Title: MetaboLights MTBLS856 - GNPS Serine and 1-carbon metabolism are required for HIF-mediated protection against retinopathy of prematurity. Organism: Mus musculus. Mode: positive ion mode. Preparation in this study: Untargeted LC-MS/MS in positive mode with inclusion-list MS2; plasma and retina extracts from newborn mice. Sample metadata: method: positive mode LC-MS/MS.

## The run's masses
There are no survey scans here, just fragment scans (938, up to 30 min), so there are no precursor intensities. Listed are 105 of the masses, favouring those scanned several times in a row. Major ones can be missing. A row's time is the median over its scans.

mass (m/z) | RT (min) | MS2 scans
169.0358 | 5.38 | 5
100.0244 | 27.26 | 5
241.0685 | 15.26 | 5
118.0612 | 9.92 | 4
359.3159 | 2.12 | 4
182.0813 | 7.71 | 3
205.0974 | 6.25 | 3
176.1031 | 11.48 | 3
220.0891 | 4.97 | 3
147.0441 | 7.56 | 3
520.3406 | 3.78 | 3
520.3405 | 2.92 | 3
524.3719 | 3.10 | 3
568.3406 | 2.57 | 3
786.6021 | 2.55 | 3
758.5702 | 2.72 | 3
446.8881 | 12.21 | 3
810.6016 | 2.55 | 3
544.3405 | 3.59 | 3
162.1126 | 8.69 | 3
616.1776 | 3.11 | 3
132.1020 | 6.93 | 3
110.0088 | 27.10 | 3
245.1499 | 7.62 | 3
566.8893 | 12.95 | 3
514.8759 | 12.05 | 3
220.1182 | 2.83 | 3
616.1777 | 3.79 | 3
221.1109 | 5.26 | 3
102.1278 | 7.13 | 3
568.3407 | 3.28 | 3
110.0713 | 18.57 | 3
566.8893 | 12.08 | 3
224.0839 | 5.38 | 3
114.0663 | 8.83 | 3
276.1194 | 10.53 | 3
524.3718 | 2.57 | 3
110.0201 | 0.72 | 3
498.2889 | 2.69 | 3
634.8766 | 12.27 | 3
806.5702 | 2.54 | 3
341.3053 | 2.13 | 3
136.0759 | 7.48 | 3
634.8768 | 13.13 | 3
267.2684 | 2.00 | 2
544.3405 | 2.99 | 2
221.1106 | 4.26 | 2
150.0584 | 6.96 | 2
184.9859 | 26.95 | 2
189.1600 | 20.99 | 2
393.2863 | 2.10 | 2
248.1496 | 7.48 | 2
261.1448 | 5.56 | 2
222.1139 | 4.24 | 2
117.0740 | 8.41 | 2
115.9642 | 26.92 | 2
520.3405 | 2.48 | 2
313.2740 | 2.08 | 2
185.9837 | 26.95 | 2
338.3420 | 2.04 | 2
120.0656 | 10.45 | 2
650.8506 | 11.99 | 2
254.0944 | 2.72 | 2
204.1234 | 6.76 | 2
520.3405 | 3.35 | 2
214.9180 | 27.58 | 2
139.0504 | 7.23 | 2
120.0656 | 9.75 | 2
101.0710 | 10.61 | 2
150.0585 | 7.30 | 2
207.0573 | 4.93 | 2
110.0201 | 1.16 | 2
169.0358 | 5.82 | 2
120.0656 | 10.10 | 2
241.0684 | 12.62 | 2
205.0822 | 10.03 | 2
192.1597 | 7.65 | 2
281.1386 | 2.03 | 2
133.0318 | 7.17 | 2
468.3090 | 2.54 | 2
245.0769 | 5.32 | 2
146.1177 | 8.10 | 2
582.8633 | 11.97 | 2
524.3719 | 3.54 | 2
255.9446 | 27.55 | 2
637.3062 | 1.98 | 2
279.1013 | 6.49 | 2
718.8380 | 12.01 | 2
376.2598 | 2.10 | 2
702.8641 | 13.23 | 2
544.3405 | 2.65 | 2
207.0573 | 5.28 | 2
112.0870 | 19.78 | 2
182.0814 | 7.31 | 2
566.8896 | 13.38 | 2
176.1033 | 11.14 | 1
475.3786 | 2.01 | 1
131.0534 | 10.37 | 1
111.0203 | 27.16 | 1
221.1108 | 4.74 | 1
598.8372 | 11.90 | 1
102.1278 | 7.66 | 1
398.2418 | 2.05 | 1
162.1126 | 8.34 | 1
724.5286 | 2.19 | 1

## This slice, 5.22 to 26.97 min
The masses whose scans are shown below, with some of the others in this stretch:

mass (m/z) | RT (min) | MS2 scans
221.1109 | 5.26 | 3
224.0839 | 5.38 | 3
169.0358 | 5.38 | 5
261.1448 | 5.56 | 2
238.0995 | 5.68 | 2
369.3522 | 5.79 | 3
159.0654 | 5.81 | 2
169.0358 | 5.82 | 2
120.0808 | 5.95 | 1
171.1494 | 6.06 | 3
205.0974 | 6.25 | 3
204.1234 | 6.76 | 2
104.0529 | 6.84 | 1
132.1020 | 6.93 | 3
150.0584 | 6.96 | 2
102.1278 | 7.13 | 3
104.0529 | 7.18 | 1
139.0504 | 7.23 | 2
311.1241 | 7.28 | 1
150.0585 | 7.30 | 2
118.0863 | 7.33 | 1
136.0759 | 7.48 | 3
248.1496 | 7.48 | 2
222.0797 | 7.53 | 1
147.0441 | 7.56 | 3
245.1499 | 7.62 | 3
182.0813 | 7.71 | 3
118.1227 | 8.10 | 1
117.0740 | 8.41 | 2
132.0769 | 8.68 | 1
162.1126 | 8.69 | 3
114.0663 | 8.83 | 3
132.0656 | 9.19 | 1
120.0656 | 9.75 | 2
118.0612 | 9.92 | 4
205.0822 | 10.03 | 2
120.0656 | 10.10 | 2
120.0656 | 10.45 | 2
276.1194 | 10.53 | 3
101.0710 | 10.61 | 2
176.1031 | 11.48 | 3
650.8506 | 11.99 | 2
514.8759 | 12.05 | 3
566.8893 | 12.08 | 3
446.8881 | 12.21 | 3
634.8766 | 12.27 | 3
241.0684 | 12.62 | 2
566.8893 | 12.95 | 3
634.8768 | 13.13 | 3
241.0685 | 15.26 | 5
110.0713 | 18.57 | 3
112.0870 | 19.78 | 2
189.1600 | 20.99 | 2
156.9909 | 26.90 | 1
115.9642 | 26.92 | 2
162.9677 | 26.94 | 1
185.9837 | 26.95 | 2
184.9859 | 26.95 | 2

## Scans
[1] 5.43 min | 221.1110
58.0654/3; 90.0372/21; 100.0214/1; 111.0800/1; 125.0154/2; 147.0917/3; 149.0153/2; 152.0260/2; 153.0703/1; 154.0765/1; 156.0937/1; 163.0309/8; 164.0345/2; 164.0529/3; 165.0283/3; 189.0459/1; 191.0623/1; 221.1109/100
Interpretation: Likely Xylazine, Cc1cccc(C)c1NC1=NCCCS1 (C12H16N2S, [M+H]+).
Candidates for C12H16N2S [M+H]+, with the chance of each:
  Xylazine, Cc1cccc(C)c1NC1=NCCCS1, p=84%
  something else, p=16%
Peaks:
  58.0654: C3H8N+ loss of C9H9NS
  90.0372: C3H8NS+ loss of C9H9N
  100.0214: C4H6NS+ from *C1=NCCCS1
  147.0917: C9H11N2+ loss of C3H6S
  164.0529: C9H10NS+ loss of C3H7N
  221.1109: C12H17N2S+ precursor

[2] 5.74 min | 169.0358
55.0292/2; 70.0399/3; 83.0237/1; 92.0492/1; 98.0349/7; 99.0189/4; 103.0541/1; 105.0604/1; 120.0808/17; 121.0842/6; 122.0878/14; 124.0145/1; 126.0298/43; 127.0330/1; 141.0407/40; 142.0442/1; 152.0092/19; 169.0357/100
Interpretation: Tentative: Uric acid (C5H4N4O3, [M+H]+), O=c1[nH]c(=O)c2[nH]c(=O)[nH]c2[nH]1, or a close isomer. Class: Organoheterocyclic compounds / Imidazopyrimidines.
Peaks:
  55.0292: C2H3N2+ loss of C3H2N2O3
  98.0349: C3H4N3O+ loss of C2HNO2
  99.0189: C3H3N2O2+ loss of C2H2N2O
  124.0145: C4H2N3O2+ loss of CH3NO
  126.0298: C4H4N3O2+ loss of HNCO
  141.0407: C4H5N4O2+ loss of CO
  169.0357: C5H5N4O3+ precursor

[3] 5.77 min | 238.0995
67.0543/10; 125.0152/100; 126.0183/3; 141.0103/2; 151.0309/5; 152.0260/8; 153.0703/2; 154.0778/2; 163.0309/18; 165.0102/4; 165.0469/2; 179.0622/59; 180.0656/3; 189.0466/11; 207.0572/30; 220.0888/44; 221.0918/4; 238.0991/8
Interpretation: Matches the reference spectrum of Ketamine. Formula C13H16ClNO, ion [M+H]+, structure CNC1(c2ccccc2Cl)CCCCC1=O. Regioisomers cannot be ruled out by MS2. Compound class: Benzenoids > Benzene and substituted derivatives.
Peaks:
  67.0543: C5H7+ loss of C8H10ClNO
  125.0152: C7H6Cl+ chlorobenzyl
  141.0103: C7H6ClO+ loss of C6H11N
  151.0309: C9H8Cl+ loss of C4H9NO
  152.0260: C8H7ClN+ loss of C5H10O
  163.0309: C10H8Cl+ loss of C3H9NO
  165.0102: C9H6ClO+ loss of C4H11N
  165.0469: C10H10Cl+ loss of C3H7NO
  179.0622: C11H12Cl+ loss of C2H5NO
  189.0466: C12H10Cl+
  207.0572: C12H12ClO+ loss of CH5N
  220.0888: C13H15ClN+ loss of H2O
  238.0991: C13H17ClNO+ precursor

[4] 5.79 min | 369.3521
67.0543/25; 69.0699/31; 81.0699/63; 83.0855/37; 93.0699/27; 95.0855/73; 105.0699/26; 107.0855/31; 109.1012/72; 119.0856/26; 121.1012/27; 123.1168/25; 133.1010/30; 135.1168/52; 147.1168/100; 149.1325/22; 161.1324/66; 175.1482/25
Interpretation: Ion formula C27H45+; adduct and structure open. Likely class: Steroids and steroid derivatives.
Peaks:
  67.0543: C5H7+
  69.0699: C5H9+
  81.0699: C6H9+
  83.0855: C6H11+
  93.0699: C7H9+
  95.0855: C7H11+
  105.0699: C8H9+
  107.0855: C8H11+
  109.1012: C8H13+
  119.0856: C9H11+
  121.1012: C9H13+
  123.1168: C9H15+
  133.1010: C10H13+
  135.1168: C10H15+
  147.1168: C11H15+
  149.1325: C11H17+
  161.1324: C12H17+
  175.1482: C13H19+ loss of C14H26

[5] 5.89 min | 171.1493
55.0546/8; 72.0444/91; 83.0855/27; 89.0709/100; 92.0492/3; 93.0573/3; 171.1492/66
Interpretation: Ion C9H19N2O+, likely [M+H]+ of C9H18N2O; structure open.
Candidates for C9H18N2O [M+H]+, with the chance of each:
  3-Cyclohexyl-1,1-dimethylurea, CN(C)C(=O)NC1CCCCC1, p=28%
  something else, p=72%
Peaks:
  55.0546: C4H7+ loss of C5H12N2O
  72.0444: C3H6NO+ loss of C6H13N
  83.0855: C6H11+ loss of C3H8N2O
  89.0709: C3H9N2O+ loss of C6H10
  171.1492: C9H19N2O+ precursor

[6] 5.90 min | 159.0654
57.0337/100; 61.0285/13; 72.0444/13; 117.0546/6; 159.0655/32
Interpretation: Ion formula C7H11O4+; adduct and structure open.
Candidates, with the chance of each:
  (3-acetyloxy-2-hydroxypropyl) acetate, CC(=O)OCC(O)COC(C)=O as [M+H-H2O]+, p=12%
  Glyceryl diacetate, CC(=O)OCC(CO)OC(C)=O as [M+H-H2O]+, p=11%
  2-acetyloxyprop-1-enyl acetate, CC(=O)OC=C(C)OC(C)=O as [M+H]+, p=4%
  something else, p=73%
Peaks:
  57.0337: C3H5O+ loss of C4H6O3
  61.0285: C2H5O2+ loss of C5H6O2
  117.0546: C5H9O3+ loss of C2H2O
  159.0655: C7H11O4+ precursor

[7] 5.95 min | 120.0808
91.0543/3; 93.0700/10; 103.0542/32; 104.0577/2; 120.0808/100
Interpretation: Ion formula C8H10N+; adduct and structure open.
Peaks:
  91.0543: C7H7+ loss of CH3N
  93.0700: C7H9+ loss of HCN
  103.0542: C8H7+ loss of NH3
  120.0808: C8H10N+ precursor

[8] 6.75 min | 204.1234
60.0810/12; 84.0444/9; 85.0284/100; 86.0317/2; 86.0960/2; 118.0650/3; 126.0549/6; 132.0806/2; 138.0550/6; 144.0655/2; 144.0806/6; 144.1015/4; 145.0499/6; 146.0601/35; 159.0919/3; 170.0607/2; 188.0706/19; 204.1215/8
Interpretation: Ion formula C9H18NO4+; adduct and structure open.
Peaks:
  60.0810: C3H10N+ loss of C6H8O4
  84.0444: C4H6NO+ loss of C5H12O3
  85.0284: C4H5O2+ loss of C5H13NO2
  126.0549: C6H8NO2+
  138.0550: C7H8NO2+
  145.0499: C6H9O4+ loss of C3H9N
  204.1215: C9H18NO4+ precursor

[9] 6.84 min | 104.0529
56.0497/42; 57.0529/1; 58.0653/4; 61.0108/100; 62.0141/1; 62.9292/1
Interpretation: Ion formula C4H10NS+; adduct and structure open. May be an in-source fragment.
Peaks:
  56.0497: C3H6N+ loss of CH4S
  58.0653: C3H8N+ loss of CH2S
  61.0108: C2H5S+ loss of C2H5N

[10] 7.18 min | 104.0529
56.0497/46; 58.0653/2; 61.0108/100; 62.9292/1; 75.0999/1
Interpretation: Ion formula C4H10NS+; adduct and structure open. May be an in-source fragment.
Peaks:
  56.0497: C3H6N+ loss of CH4S
  61.0108: C2H5S+ loss of C2H5N

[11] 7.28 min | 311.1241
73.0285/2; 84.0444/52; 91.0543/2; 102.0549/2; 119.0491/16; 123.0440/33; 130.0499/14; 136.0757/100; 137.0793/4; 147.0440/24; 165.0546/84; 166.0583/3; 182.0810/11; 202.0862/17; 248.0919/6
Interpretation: Neutral formula C14H18N2O6 ([M+H]+); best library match Glutamyltyrosine, SMILES NC(CCC(=O)NC(Cc1ccc(O)cc1)C(=O)O)C(=O)O. A positional isomer or stereoisomer could give the same spectrum.
Peaks:
  84.0444: C4H6NO+
  91.0543: C7H7+ benzyl/tropylium
  119.0491: C8H7O+ loss of C6H12N2O5
  123.0440: C7H7O2+ loss of C7H12N2O4
  130.0499: C5H8NO3+ from *C(=O)CCC(N)C(=O)O
  136.0757: C8H10NO+ tyrosine immonium
  147.0440: C9H7O2+ loss of C5H12N2O4
  165.0546: C9H9O3+ from *C(Cc1ccc(O)cc1)C(=O)O
  182.0810: C9H12NO3+ from *NC(Cc1ccc(O)cc1)C(=O)O
  202.0862: C12H12NO2+ loss of C2H7NO4
  248.0919: C13H14NO4+ loss of CH5NO2

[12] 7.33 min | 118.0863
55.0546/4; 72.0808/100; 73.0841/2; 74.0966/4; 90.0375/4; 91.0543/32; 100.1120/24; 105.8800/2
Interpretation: Ion formula C5H12NO2+; adduct and structure open.
Peaks:
  55.0546: C4H7+ loss of CH5NO2
  72.0808: C4H10N+ loss of CH2O2
  74.0966: C4H12N+ loss of CO2

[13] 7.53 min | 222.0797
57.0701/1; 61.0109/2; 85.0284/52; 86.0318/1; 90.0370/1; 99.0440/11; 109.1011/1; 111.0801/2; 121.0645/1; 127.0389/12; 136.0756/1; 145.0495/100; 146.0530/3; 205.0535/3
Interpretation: Formula C8H15NO4S ([M+H]+), rings plus double bonds: 2. No structure assigned.
Peaks:
  85.0284: C4H5O2+ loss of C4H11NO2S
  99.0440: C5H7O2+ loss of C3H9NO2S
  127.0389: C6H7O3+
  145.0495: C6H9O4+ loss of C2H7NS

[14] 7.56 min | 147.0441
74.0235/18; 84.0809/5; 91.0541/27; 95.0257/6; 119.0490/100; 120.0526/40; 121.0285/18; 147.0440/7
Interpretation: Ion formula C9H7O2+; adduct and structure open. May be an in-source fragment.
Peaks:
  91.0541: C7H7+ loss of C2O2
  119.0490: C8H7O+ loss of CO
  121.0285: C7H5O2+ loss of C2H2
  147.0440: C9H7O2+ precursor

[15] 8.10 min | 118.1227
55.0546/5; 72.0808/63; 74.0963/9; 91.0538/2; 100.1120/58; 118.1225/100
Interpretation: Best structure, with high confidence: N,N-Diethylethanolamine, CCN(CC)CCO (C6H15NO, [M+H]+).
Candidates for C6H15NO [M+H]+, with the chance of each:
  N,N-Diethylethanolamine, CCN(CC)CCO, p=95%
  something else, p=5%
Peaks:
  55.0546: C4H7+
  72.0808: C4H10N+ loss of C2H6O
  74.0963: C4H12N+ loss of C2H4O
  100.1120: C6H14N+ loss of H2O
  118.1225: C6H16NO+ precursor

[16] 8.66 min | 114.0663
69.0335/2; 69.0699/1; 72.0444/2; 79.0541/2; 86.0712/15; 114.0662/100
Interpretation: Ion C4H8N3O+, likely [M+H]+ of C4H7N3O; structure open.
Candidates for C4H7N3O [M+H]+, with the chance of each:
  Creatinine, Cn1cc(O)nc1N, p=15%
  something else, p=85%
Peaks:
  72.0444: C3H6NO+ loss of CH2N2
  86.0712: C3H8N3+ loss of CO
  114.0662: C4H8N3O+ precursor

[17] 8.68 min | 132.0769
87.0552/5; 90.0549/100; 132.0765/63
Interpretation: Ion C4H10N3O2+, likely [M+H]+ of C4H9N3O2; structure open.
Candidates for C4H9N3O2 [M+H]+, with the chance of each:
  Creatine, CN(CC(=O)O)C(=N)N, p=21%
  2-carbamimidamidopropanoic acid, CC(NC(=N)N)C(=O)O, p=3%
  something else, p=76%
Peaks:
  87.0552: C3H7N2O+ loss of CH3NO
  90.0549: C3H8NO2+ loss of CH2N2
  132.0765: C4H10N3O2+ precursor

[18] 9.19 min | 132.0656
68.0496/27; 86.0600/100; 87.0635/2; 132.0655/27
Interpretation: Ion C5H10NO3+, likely [M+H]+ of C5H9NO3; structure open. Likely class: Carboxylic acids and derivatives.
Candidates for C5H9NO3 [M+H]+, with the chance of each:
  4-hydroxyproline, O=C(O)C1CC(O)CN1, p=7%
  O=C(O)C(O)CN1CC1 (in silico), p=3%
  something else, p=90%
Peaks:
  68.0496: C4H6N+ loss of CH2O2 + H2O
  86.0600: C4H8NO+ loss of CH2O2
  132.0655: C5H10NO3+ precursor

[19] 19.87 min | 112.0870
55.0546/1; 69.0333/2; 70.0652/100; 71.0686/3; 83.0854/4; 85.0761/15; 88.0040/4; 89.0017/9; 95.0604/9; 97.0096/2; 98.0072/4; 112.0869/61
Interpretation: Ion C5H10N3+, likely [M+H]+ of C5H9N3; structure open.
Candidates for C5H9N3 [M+H]+, with the chance of each:
  2,5-dihydropyrrole-1-carboximidamide, N=C(N)N1CC=CC1, p=23%
  5-imino-3,4-dihydro-2H-pyridin-6-amine, N=C1CCCN=C1N, p=13%
  6-methyl-4,5-dihydropyrimidin-2-amine, CC1=NC(N)=NCC1, p=7%
  something else, p=57%
Peaks:
  70.0652: C4H8N+ loss of CH2N2
  85.0761: C4H9N2+ loss of HCN
  95.0604: C5H7N2+ loss of NH3
  112.0869: C5H10N3+ precursor

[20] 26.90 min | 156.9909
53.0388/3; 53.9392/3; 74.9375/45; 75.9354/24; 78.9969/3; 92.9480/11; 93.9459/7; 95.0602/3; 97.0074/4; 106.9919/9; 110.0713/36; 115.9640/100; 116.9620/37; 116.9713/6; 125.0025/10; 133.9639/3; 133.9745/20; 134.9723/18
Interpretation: Reads as inorganic or metal-containing ion.

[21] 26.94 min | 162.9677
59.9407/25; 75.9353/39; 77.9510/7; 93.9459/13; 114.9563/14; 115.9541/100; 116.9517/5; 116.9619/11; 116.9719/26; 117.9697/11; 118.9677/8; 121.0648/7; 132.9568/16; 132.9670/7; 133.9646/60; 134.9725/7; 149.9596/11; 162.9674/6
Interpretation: Reads as inorganic or metal-containing ion.

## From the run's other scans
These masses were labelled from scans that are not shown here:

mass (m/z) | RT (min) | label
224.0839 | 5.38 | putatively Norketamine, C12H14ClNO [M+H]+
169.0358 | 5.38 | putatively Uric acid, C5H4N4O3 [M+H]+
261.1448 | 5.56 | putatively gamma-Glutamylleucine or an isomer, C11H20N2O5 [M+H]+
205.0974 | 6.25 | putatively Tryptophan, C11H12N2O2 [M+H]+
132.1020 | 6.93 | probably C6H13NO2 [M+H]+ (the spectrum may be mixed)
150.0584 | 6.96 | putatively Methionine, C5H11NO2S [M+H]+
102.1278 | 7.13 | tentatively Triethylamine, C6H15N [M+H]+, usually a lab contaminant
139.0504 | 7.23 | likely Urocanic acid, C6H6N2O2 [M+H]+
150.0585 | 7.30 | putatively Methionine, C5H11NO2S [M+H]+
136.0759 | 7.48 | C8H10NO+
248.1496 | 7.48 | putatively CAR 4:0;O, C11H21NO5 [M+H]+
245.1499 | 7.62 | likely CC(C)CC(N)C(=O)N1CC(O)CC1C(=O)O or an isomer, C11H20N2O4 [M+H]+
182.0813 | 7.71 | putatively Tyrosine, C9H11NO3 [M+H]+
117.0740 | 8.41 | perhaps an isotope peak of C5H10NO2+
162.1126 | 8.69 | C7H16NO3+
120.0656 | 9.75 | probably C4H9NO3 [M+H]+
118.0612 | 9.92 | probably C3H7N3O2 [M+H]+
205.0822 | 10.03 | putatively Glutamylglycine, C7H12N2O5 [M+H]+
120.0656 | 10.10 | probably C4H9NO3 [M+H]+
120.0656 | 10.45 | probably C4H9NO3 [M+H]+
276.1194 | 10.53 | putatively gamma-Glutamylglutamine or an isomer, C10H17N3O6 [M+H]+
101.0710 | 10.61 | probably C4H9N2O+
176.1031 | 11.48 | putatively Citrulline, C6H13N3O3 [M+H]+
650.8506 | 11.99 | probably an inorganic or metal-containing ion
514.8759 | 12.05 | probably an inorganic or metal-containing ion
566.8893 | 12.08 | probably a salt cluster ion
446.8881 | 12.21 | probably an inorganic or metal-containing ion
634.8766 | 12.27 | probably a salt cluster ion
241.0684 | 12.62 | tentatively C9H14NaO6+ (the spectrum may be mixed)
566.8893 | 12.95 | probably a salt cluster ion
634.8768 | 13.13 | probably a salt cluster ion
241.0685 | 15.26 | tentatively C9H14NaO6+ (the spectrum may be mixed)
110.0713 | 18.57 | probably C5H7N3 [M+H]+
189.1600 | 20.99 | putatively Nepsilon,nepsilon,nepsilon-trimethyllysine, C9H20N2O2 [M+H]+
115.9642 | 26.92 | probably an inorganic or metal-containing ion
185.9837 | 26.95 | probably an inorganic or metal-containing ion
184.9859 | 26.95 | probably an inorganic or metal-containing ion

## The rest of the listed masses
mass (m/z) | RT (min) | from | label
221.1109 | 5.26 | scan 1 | likely Xylazine, C12H16N2S [M+H]+
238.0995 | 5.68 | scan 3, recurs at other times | putatively Ketamine, C13H16ClNO [M+H]+ (perhaps background, or a peak's tail)
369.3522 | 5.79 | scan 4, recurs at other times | C27H45+ (perhaps background, or a peak's tail)
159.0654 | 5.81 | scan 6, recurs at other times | C7H11O4+ (perhaps background, or a peak's tail)
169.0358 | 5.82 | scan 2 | tentatively Uric acid or an isomer, C5H4N4O3 [M+H]+
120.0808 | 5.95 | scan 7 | C8H10N+
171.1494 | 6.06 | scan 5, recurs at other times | probably C9H18N2O [M+H]+ (perhaps background, or a peak's tail)
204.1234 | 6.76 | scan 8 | C9H18NO4+
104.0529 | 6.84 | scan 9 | C4H10NS+
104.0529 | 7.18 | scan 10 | C4H10NS+
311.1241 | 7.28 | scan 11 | putatively Glutamyltyrosine, C14H18N2O6 [M+H]+
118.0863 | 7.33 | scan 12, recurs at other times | C5H12NO2+ (perhaps background, or a peak's tail)
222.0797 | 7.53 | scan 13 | probably C8H15NO4S [M+H]+
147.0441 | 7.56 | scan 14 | C9H7O2+
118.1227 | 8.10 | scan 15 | N,N-Diethylethanolamine, C6H15NO [M+H]+, usually a lab contaminant
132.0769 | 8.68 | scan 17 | probably C4H9N3O2 [M+H]+
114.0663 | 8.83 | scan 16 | probably C4H7N3O [M+H]+
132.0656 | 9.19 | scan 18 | probably C5H9NO3 [M+H]+
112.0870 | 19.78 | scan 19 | probably C5H9N3 [M+H]+
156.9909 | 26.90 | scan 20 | probably an inorganic or metal-containing ion
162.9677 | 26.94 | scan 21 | probably an inorganic or metal-containing ion